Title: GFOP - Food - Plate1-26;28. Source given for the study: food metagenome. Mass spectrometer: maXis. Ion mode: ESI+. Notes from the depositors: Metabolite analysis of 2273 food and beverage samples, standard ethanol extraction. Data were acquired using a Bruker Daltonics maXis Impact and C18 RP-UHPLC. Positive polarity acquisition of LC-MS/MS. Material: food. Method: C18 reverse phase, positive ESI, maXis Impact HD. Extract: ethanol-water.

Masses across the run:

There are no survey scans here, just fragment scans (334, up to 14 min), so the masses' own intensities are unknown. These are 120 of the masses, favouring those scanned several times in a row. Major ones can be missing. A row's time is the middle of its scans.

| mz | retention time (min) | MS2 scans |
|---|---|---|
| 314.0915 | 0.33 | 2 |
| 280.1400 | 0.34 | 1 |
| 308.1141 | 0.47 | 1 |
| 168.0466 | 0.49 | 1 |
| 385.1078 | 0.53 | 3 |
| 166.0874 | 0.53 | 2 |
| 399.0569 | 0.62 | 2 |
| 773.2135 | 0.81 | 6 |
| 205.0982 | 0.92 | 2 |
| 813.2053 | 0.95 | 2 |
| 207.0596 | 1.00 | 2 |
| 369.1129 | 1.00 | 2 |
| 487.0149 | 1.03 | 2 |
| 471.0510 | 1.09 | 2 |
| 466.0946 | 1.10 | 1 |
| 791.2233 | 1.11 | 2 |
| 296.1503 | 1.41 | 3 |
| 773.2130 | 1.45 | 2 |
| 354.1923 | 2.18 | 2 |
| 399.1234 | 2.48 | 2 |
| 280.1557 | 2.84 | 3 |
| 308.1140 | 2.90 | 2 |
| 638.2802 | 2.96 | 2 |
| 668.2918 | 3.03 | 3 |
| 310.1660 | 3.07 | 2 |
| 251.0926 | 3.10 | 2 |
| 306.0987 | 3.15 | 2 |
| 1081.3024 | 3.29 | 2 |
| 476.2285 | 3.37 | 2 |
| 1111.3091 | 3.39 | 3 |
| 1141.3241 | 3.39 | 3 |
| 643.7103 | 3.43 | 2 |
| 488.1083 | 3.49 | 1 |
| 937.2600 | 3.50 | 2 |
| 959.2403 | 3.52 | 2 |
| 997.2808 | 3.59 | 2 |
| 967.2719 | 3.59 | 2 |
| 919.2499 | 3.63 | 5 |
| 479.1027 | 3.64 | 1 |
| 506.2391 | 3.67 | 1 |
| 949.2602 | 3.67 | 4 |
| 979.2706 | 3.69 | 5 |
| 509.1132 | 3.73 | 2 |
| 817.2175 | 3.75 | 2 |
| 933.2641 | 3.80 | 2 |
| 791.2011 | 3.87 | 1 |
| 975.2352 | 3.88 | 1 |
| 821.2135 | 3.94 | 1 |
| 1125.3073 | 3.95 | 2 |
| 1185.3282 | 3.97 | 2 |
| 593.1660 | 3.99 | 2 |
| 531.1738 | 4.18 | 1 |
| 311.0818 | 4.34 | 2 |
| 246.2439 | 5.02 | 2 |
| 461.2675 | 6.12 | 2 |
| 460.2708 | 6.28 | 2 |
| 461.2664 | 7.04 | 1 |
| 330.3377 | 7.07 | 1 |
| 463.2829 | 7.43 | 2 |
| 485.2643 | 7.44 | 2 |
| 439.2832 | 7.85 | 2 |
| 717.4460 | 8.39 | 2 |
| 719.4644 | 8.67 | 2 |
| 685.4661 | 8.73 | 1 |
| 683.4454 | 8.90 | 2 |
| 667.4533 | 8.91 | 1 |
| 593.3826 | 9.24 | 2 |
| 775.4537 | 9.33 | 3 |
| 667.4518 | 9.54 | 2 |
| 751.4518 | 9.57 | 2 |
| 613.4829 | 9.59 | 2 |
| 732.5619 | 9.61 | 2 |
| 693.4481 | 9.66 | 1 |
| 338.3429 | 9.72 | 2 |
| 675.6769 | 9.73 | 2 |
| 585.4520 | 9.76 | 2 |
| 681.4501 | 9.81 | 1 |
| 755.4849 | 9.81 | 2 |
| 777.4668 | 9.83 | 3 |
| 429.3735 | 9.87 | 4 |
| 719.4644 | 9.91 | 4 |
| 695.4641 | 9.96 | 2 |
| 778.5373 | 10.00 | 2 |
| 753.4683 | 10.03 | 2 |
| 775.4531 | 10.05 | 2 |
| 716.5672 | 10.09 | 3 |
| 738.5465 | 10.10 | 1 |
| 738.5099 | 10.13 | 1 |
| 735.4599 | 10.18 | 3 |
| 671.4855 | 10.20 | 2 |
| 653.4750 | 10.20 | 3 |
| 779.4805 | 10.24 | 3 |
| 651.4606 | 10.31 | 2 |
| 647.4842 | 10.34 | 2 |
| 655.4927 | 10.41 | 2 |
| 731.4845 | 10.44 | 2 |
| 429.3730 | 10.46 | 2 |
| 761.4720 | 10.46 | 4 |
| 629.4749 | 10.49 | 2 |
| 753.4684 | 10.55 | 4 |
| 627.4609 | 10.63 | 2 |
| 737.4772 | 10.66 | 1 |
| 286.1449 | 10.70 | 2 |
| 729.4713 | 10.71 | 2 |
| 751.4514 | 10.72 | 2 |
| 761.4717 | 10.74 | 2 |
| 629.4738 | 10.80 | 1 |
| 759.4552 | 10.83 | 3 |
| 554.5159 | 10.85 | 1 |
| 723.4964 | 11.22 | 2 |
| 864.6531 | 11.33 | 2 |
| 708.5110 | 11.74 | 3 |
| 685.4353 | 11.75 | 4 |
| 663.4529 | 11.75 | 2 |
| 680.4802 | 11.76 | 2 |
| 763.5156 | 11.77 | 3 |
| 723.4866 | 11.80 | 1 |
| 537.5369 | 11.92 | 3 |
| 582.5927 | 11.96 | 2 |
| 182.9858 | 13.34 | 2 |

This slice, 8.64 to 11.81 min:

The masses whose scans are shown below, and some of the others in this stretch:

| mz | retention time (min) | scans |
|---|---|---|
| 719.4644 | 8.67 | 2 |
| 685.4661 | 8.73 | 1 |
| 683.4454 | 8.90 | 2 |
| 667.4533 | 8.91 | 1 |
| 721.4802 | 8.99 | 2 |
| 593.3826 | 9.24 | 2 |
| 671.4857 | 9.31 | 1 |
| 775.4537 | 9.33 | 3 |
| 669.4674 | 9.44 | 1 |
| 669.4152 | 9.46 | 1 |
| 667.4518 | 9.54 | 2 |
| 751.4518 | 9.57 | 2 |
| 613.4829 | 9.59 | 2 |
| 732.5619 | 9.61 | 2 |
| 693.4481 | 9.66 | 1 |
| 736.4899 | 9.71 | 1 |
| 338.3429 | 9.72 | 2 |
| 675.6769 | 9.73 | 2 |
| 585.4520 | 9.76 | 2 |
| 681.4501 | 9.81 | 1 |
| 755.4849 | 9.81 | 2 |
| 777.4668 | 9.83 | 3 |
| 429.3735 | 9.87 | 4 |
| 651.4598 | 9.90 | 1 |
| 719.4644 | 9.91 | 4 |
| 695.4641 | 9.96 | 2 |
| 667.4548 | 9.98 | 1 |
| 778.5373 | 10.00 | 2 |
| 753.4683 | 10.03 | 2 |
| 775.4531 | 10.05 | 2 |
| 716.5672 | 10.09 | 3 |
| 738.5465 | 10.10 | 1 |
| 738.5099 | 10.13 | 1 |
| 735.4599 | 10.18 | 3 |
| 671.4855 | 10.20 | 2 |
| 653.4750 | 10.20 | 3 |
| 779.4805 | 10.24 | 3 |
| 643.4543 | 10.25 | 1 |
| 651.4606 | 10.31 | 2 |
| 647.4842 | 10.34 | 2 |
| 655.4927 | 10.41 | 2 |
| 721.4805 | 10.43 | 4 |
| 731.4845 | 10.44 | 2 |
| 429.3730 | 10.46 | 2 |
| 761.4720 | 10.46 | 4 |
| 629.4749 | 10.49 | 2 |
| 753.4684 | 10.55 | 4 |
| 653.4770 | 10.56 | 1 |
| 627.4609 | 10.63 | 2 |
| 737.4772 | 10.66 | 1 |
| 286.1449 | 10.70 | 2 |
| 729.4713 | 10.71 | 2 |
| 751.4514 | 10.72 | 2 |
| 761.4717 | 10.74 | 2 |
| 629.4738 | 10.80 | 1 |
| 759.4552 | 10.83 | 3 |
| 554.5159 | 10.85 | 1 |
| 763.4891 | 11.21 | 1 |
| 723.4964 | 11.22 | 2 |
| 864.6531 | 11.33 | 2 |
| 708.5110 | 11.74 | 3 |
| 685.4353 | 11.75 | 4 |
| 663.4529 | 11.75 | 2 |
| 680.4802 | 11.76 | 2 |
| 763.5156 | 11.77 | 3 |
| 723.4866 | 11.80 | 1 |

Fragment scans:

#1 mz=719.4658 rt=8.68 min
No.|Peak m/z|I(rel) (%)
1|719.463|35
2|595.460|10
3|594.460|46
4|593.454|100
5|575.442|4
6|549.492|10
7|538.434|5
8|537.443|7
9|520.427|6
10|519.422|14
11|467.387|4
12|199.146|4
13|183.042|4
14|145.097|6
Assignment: Best ion formula, uncertain: C39H69NaO8P+. This ion alone may not settle the call.

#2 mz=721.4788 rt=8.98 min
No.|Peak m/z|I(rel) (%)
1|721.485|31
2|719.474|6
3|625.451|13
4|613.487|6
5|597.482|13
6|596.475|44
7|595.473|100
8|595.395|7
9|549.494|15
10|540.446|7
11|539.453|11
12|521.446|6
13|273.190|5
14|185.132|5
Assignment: Best ion formula, uncertain: C41H70O8P+.

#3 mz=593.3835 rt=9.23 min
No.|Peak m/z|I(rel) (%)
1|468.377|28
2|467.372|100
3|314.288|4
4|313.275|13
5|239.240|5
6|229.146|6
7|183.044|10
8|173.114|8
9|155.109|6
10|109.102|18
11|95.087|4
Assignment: Best ion formula, uncertain: C30H58O9P+. This ion alone may not settle the call.

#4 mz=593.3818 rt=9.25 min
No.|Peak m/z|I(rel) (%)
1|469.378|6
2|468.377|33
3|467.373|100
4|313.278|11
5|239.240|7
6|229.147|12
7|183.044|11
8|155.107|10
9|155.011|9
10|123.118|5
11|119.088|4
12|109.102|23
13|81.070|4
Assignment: Best ion formula, uncertain: C30H58O9P+. This ion alone may not settle the call.

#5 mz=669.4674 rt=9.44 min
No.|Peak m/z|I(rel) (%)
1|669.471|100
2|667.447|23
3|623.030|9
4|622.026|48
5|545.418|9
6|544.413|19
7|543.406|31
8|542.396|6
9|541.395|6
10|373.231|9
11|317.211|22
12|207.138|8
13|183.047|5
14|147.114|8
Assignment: By mass alone: 147.114 C6H15N2O2+.

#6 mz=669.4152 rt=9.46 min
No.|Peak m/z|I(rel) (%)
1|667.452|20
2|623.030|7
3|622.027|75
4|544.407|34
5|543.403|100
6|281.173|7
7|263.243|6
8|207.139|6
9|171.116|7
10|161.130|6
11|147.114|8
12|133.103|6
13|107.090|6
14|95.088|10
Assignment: By mass alone: 161.130 C7H17N2O2+.

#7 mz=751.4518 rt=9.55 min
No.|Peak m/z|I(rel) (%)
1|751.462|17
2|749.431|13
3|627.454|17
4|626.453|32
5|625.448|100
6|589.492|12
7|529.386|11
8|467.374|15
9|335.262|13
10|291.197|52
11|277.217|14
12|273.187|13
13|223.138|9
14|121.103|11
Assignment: By mass alone: 121.103 C9H13+.

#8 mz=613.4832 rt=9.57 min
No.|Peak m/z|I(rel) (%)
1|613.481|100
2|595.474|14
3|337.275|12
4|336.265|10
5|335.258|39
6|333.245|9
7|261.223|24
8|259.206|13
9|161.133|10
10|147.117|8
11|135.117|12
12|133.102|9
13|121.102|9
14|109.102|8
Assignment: Precursor loses H2O to 595.474. By mass alone: 161.133 C12H17+, 147.117 C11H15+, 135.117 C10H15+, 133.102 C10H13+, 121.102 C9H13+, 109.102 C8H13+. Tentative formulas, best first: C37H66NaO5+, score 0.39.

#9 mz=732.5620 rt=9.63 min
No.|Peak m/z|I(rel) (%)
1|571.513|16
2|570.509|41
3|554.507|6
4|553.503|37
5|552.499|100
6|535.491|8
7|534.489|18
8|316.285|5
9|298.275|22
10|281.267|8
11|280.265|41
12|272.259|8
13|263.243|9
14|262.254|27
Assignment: The ion is C40H78NO10+.

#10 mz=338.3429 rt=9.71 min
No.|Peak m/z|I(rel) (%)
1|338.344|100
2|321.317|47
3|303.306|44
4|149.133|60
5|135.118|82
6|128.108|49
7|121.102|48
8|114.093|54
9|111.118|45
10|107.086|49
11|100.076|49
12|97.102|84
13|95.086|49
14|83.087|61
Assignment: The ion is C22H44NO+. (p = 1.00). Likely class: Fatty Acyls.
Assigned peaks:
  83.087: C6H11+
  95.086: C7H11+
  97.102: C7H13+
  100.076: C5H10NO+
  107.086: C8H11+
  111.118: C8H15+
  114.093: C6H12NO+
  121.102: C9H13+
  128.108: C7H14NO+
  135.118: C10H15+
  149.133: C11H17+
  303.306: C22H39+ (H2O + NH3 lost)
  321.317: C22H41O+ (NH3 lost)
  338.344: C22H44NO+ (precursor)

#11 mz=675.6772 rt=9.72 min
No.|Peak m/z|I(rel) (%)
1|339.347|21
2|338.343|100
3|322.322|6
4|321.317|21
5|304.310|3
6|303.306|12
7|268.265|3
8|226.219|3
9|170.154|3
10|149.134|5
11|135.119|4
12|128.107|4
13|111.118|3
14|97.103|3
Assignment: The ion is C44H87N2O2+. (p = 1.00). Likely class: Fatty Acyls.
Assigned peaks:
  149.134: C11H17+
  303.306: C22H39+
  321.317: C22H41O+
  338.343: C22H44NO+

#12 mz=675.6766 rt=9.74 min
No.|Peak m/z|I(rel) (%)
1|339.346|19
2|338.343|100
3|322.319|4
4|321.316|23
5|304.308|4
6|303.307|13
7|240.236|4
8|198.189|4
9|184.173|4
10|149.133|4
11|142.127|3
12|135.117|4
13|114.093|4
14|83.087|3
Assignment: The ion is C44H87N2O2+. (p = 1.00). Likely class: Fatty Acyls.
Assigned peaks:
  114.093: C6H12NO+
  149.133: C11H17+
  303.307: C22H39+
  321.316: C22H41O+
  338.343: C22H44NO+

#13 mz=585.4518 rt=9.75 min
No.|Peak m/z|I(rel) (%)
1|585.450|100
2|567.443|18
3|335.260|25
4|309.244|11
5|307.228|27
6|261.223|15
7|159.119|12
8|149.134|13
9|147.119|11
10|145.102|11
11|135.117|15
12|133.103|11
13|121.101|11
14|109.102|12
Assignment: Precursor loses H2O to 567.443. By mass alone: 149.134 C11H17+, 147.119 C11H15+, 145.102 C11H13+, 133.103 C10H13+, 121.101 C9H13+, 109.102 C8H13+. Tentative formulas, best first: C35H62NaO5+, score 0.16.

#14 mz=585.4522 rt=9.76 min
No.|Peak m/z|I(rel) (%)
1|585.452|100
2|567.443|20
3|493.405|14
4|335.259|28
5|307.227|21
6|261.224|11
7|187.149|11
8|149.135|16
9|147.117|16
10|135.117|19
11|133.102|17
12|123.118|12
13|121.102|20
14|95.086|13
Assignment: Precursor loses H2O to 567.443. By mass alone: 135.117 C10H15+, 133.102 C10H13+, 123.118 C9H15+, 121.102 C9H13+, 95.086 C7H11+.

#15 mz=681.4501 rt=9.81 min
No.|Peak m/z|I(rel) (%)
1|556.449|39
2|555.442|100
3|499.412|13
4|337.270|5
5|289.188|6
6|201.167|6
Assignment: C38H66O8P+; most likely C38H65O8P as [M+H]+. No structure assigned.

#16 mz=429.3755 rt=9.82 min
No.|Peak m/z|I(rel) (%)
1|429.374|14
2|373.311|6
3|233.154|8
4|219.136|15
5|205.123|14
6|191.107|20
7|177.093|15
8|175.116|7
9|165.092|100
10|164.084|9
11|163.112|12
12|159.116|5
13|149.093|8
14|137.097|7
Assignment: The ion is C29H49O2+. (p = 0.98). Likely class: Prenol lipids.
Assigned peaks:
  137.097: C9H13O+
  165.092: C10H13O2+
  177.093: C11H13O2+
  191.107: C12H15O2+
  205.123: C13H17O2+
  233.154: C15H21O2+
  373.311: C25H41O2+ (C4H8 lost)
  429.374: C29H49O2+ (precursor)
Chance of each structure for C29H48O2 [M+H]+:
  Cc1c(C)c2c(c(C)c1O)CCC(C)(C=CCC(C)CCCC(C)CCCC(C)C)O2: 26%
  none of these: 74%

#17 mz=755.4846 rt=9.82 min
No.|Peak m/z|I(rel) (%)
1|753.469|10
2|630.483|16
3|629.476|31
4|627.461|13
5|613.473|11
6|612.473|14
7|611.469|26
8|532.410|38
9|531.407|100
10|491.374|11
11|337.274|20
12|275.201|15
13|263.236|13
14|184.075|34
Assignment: Not annotated.

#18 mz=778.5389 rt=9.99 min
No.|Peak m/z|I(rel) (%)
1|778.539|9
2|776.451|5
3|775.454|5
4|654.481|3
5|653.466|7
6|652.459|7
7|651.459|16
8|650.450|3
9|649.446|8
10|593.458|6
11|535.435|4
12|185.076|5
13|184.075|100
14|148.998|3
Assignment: PC 36:6, C44H76NO8P, [M+H]+; phosphatidylcholine by its class-specific fragments.
Assigned peaks:
  184.075: C5H15NO4P+
  651.459: C41H64O4P+
  778.539: C44H77NO8P+ (precursor)

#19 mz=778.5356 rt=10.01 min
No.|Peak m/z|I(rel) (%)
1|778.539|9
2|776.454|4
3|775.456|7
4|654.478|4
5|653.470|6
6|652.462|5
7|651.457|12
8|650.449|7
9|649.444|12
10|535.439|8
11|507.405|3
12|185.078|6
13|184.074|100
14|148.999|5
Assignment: C44H77NO8P+; most likely C44H76NO8P as [M+H]+. No structure assigned. (p = 0.76).
Assigned peaks:
  184.074: C5H15NO4P+
  535.439: C33H59O5+
  649.444: C41H62O4P+
  651.457: C41H64O4P+
  778.539: C44H77NO8P+ (precursor)

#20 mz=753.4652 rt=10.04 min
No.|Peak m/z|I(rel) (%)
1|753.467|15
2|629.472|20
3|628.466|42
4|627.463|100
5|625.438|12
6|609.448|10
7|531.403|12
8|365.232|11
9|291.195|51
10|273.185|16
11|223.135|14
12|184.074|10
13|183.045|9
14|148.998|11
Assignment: No annotation.

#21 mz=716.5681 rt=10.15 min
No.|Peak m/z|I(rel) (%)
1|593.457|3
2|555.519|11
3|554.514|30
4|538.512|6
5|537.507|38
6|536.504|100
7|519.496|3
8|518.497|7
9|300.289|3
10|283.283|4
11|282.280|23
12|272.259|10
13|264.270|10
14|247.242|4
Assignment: The ion is C40H78NO9+.

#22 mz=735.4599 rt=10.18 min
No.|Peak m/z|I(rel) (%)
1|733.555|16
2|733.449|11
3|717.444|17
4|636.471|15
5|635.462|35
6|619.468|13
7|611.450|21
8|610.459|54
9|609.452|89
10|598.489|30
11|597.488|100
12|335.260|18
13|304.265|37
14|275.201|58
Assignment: No confident match or formula.

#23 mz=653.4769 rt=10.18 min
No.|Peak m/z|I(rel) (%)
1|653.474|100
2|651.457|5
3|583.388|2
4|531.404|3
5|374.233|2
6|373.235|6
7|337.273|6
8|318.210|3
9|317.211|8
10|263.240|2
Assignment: Tentative formulas, best first: C36H65N2O8+, score 0.38.

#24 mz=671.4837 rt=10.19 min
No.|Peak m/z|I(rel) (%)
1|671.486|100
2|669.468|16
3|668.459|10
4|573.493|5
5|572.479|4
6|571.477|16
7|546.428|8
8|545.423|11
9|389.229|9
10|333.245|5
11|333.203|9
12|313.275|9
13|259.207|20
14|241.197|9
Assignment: Unassigned.

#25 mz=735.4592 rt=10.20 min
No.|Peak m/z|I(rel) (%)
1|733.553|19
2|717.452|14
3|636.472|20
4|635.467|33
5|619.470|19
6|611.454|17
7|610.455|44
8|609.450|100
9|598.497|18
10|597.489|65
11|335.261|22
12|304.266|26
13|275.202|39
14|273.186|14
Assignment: Precursor loses H2O to 717.452. Tentative formulas, best first: C36H68N2O11P+, score 0.12.

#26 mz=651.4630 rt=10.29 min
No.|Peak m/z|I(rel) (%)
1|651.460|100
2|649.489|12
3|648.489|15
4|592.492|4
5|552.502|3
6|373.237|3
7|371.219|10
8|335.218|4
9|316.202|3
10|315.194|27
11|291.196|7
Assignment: Best ion formula, uncertain: C39H64NaO6+. A better scan would help confirm this.

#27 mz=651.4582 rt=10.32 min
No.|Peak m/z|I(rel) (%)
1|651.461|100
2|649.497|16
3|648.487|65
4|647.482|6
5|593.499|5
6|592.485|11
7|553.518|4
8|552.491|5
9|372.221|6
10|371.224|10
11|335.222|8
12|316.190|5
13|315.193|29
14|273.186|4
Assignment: Best ion formula, uncertain: C39H64NaO6+. A better scan would help confirm this.

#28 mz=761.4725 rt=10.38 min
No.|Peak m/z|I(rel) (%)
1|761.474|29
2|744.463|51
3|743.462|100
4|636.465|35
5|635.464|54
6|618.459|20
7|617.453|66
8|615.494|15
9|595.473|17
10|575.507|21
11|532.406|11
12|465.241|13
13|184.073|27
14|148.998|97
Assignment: Precursor loses H2O to 743.462.

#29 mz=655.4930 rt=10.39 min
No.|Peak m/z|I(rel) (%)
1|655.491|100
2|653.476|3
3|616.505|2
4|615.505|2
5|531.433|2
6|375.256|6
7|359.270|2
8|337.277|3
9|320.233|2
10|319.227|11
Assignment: C39H68NaO6+; most likely C39H68O6 as [M+Na]+. No structure assigned. (p = 0.73).
Assigned peaks:
  337.277: C21H37O3+
  375.256: C23H35O4+
  615.505: C39H67O5+ (HNaO lost)
  655.491: C39H68NaO6+ (precursor)

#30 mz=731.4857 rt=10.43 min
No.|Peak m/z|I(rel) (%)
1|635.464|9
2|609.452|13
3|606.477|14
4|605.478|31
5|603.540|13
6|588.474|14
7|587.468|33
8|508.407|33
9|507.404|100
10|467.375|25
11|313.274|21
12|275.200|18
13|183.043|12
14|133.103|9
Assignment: Not annotated.

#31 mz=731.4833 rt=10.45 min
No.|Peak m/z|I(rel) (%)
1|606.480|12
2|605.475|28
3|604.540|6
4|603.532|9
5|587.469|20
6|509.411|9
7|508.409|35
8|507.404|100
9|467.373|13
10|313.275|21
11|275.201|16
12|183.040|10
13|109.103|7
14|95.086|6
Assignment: Best ion formula, uncertain: C40H70NNaO7P+. The selected precursor is its M+1 isotope peak.

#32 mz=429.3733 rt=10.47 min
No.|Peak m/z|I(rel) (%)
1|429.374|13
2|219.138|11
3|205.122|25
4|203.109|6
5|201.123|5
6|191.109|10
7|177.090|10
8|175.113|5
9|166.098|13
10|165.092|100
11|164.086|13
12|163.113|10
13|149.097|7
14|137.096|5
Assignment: Best ion formula, uncertain: C29H49O2+. A better scan would help confirm this. (p = 0.74).
Assigned peaks:
  149.097: C10H13O+
  163.113: C11H15O+
  165.092: C10H13O2+
  175.113: C12H15O+
  203.109: C13H15O2+
  429.374: C29H49O2+ (precursor)

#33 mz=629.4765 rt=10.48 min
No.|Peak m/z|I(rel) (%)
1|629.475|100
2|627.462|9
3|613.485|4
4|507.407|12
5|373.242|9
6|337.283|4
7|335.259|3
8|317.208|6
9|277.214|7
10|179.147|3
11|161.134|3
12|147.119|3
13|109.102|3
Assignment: By mass alone: 161.134 C12H17+, 109.102 C8H13+.

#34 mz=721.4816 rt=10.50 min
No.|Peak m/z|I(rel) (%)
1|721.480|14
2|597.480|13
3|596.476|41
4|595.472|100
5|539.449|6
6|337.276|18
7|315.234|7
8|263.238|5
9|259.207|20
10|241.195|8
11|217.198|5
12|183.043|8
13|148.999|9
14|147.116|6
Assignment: The ion is C41H70O8P+.

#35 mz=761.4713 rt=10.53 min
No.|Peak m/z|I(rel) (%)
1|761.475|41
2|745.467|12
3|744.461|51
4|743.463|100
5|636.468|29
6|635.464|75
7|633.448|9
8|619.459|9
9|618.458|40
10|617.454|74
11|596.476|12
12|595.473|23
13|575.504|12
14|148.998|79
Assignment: Precursor loses H2O to 743.463.

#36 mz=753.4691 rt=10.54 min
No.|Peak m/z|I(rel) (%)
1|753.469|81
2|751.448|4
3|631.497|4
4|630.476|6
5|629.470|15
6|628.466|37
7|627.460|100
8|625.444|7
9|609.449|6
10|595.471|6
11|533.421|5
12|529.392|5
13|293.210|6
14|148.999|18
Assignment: Tentative formulas, best first: C36H70N2O12P+, score 0.13.

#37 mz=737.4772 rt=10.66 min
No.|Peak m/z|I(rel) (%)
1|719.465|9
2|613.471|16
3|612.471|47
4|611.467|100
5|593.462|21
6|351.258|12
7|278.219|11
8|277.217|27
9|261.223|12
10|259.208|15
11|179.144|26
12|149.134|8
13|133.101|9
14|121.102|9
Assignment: By mass alone: 121.102 C9H13+.

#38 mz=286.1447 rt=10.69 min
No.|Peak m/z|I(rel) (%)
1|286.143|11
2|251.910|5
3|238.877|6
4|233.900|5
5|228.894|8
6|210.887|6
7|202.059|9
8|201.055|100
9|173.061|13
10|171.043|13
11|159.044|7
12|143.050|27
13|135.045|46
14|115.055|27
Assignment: The ion is C17H20NO3+. (p = 1.00). Likely class: Benzodioxoles.
Assigned peaks:
  115.055: C9H7+
  135.045: C8H7O2+
  143.050: C10H7O+
  159.044: C10H7O2+
  173.061: C11H9O2+
  201.055: C12H9O3+ (C5H11N lost)
  286.143: C17H20NO3+ (precursor)

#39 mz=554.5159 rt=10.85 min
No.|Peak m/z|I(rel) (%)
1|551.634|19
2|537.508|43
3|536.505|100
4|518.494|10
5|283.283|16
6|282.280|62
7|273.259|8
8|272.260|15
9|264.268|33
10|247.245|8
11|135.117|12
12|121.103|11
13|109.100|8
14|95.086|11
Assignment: C34H68NO4+; most likely C34H67NO4 as [M+H]+. No structure assigned. (p = 0.99). Likely class: Sphingolipids.
Assigned peaks:
  95.086: C7H11+
  135.117: C10H15+
  247.245: C18H31+
  272.260: C16H34NO2+
  273.259: C20H33+
  282.280: C18H36NO+
  518.494: C34H64NO2+ (2 H2O lost)
  536.505: C34H66NO3+ (H2O lost)

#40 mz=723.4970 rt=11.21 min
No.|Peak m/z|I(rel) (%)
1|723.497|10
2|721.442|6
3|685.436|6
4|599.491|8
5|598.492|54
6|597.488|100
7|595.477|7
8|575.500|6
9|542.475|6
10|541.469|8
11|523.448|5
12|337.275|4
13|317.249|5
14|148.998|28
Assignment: Likely 1-palmitoyl-2-linoleoyl-glycero-3-phosphoethanol, CCCCCC=CCC=CCCCCCCCC(=O)OC(COC(=O)CCCCCCCCCCCCCCC)COP(=O)(O)OCC or a close isomer (C39H73O8P, [M+Na]+). (p = 0.73).
Assigned peaks:
  148.998: C2H7NaO4P+
  317.249: C21H33O2+
  723.497: C39H73NaO8P+ (precursor)
Chance of each structure for C39H73O8P [M+Na]+:
  1-palmitoyl-2-linoleoyl-glycero-3-phosphoethanol, CCCCCC=CCC=CCCCCCCCC(=O)OC(COC(=O)CCCCCCCCCCCCCCC)COP(=O)(O)OCC: 18%
  CCCCCC=CCC=CCCCCCCCC(=O)OC(COC(=O)C(C)CCCCCCCCCCCCC)COP(=O)(O)OCC: 9%
  none of these: 73%

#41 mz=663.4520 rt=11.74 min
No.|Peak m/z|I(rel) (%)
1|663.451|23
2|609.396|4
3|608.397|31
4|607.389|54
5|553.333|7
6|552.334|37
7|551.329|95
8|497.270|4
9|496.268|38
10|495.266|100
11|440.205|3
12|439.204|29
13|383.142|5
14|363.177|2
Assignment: Precursor loses C4H8 to 607.389. Tentative formulas, best first: C37H64N2O6P+, score 0.09.

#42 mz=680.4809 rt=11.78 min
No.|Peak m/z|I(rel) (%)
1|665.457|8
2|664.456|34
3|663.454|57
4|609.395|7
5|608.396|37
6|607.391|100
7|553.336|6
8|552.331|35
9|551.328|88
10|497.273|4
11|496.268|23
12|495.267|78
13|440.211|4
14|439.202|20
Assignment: Best ion formula, uncertain: C42H67NO4P+. A better scan would help confirm this.

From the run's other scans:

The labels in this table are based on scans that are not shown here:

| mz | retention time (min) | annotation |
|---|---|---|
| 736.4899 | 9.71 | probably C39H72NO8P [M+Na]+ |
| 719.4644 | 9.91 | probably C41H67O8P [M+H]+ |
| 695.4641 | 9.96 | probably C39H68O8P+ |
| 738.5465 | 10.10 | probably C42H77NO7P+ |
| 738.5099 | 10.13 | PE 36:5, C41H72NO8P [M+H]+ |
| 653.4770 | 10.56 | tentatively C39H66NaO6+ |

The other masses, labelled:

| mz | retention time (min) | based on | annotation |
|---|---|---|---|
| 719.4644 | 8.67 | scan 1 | tentatively C39H69NaO8P+ |
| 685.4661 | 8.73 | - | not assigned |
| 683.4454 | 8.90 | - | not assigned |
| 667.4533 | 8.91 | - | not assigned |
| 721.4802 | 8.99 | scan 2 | tentatively C41H70O8P+ |
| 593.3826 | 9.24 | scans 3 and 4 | tentatively C30H58O9P+ |
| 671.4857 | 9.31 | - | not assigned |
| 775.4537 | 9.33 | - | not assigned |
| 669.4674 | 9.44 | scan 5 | not assigned |
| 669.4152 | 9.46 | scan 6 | not assigned |
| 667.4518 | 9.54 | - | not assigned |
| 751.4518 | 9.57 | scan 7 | not assigned |
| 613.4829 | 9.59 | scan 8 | not assigned |
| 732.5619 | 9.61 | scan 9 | probably C40H78NO10+ |
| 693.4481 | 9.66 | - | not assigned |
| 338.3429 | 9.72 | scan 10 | C22H44NO+ |
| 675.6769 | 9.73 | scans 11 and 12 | C44H87N2O2+ |
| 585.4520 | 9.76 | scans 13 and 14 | not assigned |
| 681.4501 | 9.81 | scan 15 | probably C38H65O8P [M+H]+ |
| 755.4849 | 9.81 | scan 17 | not assigned |
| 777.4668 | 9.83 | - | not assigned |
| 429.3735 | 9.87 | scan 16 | C29H49O2+ |
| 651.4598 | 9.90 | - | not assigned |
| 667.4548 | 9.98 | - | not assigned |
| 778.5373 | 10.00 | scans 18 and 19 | PC 36:6, C44H76NO8P [M+H]+ |
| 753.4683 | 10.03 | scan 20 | not assigned |
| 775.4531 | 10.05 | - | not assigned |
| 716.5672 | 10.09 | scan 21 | probably C40H78NO9+ |
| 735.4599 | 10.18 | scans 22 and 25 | not assigned |
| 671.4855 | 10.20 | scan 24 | not assigned |
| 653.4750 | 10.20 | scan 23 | not assigned |
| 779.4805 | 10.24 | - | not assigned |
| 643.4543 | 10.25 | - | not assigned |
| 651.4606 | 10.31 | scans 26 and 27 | tentatively C39H64NaO6+ |
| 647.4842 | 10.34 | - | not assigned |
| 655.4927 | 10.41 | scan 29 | probably C39H68O6 [M+Na]+ |
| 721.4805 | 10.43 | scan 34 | probably C41H70O8P+ |
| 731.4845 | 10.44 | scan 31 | perhaps an isotope peak of C40H70NNaO7P+ |
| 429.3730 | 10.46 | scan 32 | tentatively C29H49O2+ |
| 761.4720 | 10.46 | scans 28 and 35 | not assigned |
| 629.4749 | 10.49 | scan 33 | not assigned |
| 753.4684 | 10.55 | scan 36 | not assigned |
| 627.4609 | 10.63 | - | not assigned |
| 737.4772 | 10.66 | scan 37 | not assigned |
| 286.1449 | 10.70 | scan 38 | C17H20NO3+ |
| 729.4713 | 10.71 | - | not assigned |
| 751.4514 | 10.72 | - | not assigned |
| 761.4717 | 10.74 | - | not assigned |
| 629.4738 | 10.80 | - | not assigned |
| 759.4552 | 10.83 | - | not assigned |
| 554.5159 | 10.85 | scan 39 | probably C34H67NO4 [M+H]+ |
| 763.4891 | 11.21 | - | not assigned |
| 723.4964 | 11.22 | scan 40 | likely 1-palmitoyl-2-linoleoyl-glycero-3-phosphoethanol or an isomer, C39H73O8P [M+Na]+ |
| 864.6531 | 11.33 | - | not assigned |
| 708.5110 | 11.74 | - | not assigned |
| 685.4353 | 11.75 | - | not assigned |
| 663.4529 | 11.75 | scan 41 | not assigned |
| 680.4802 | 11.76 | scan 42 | tentatively C42H67NO4P+ |
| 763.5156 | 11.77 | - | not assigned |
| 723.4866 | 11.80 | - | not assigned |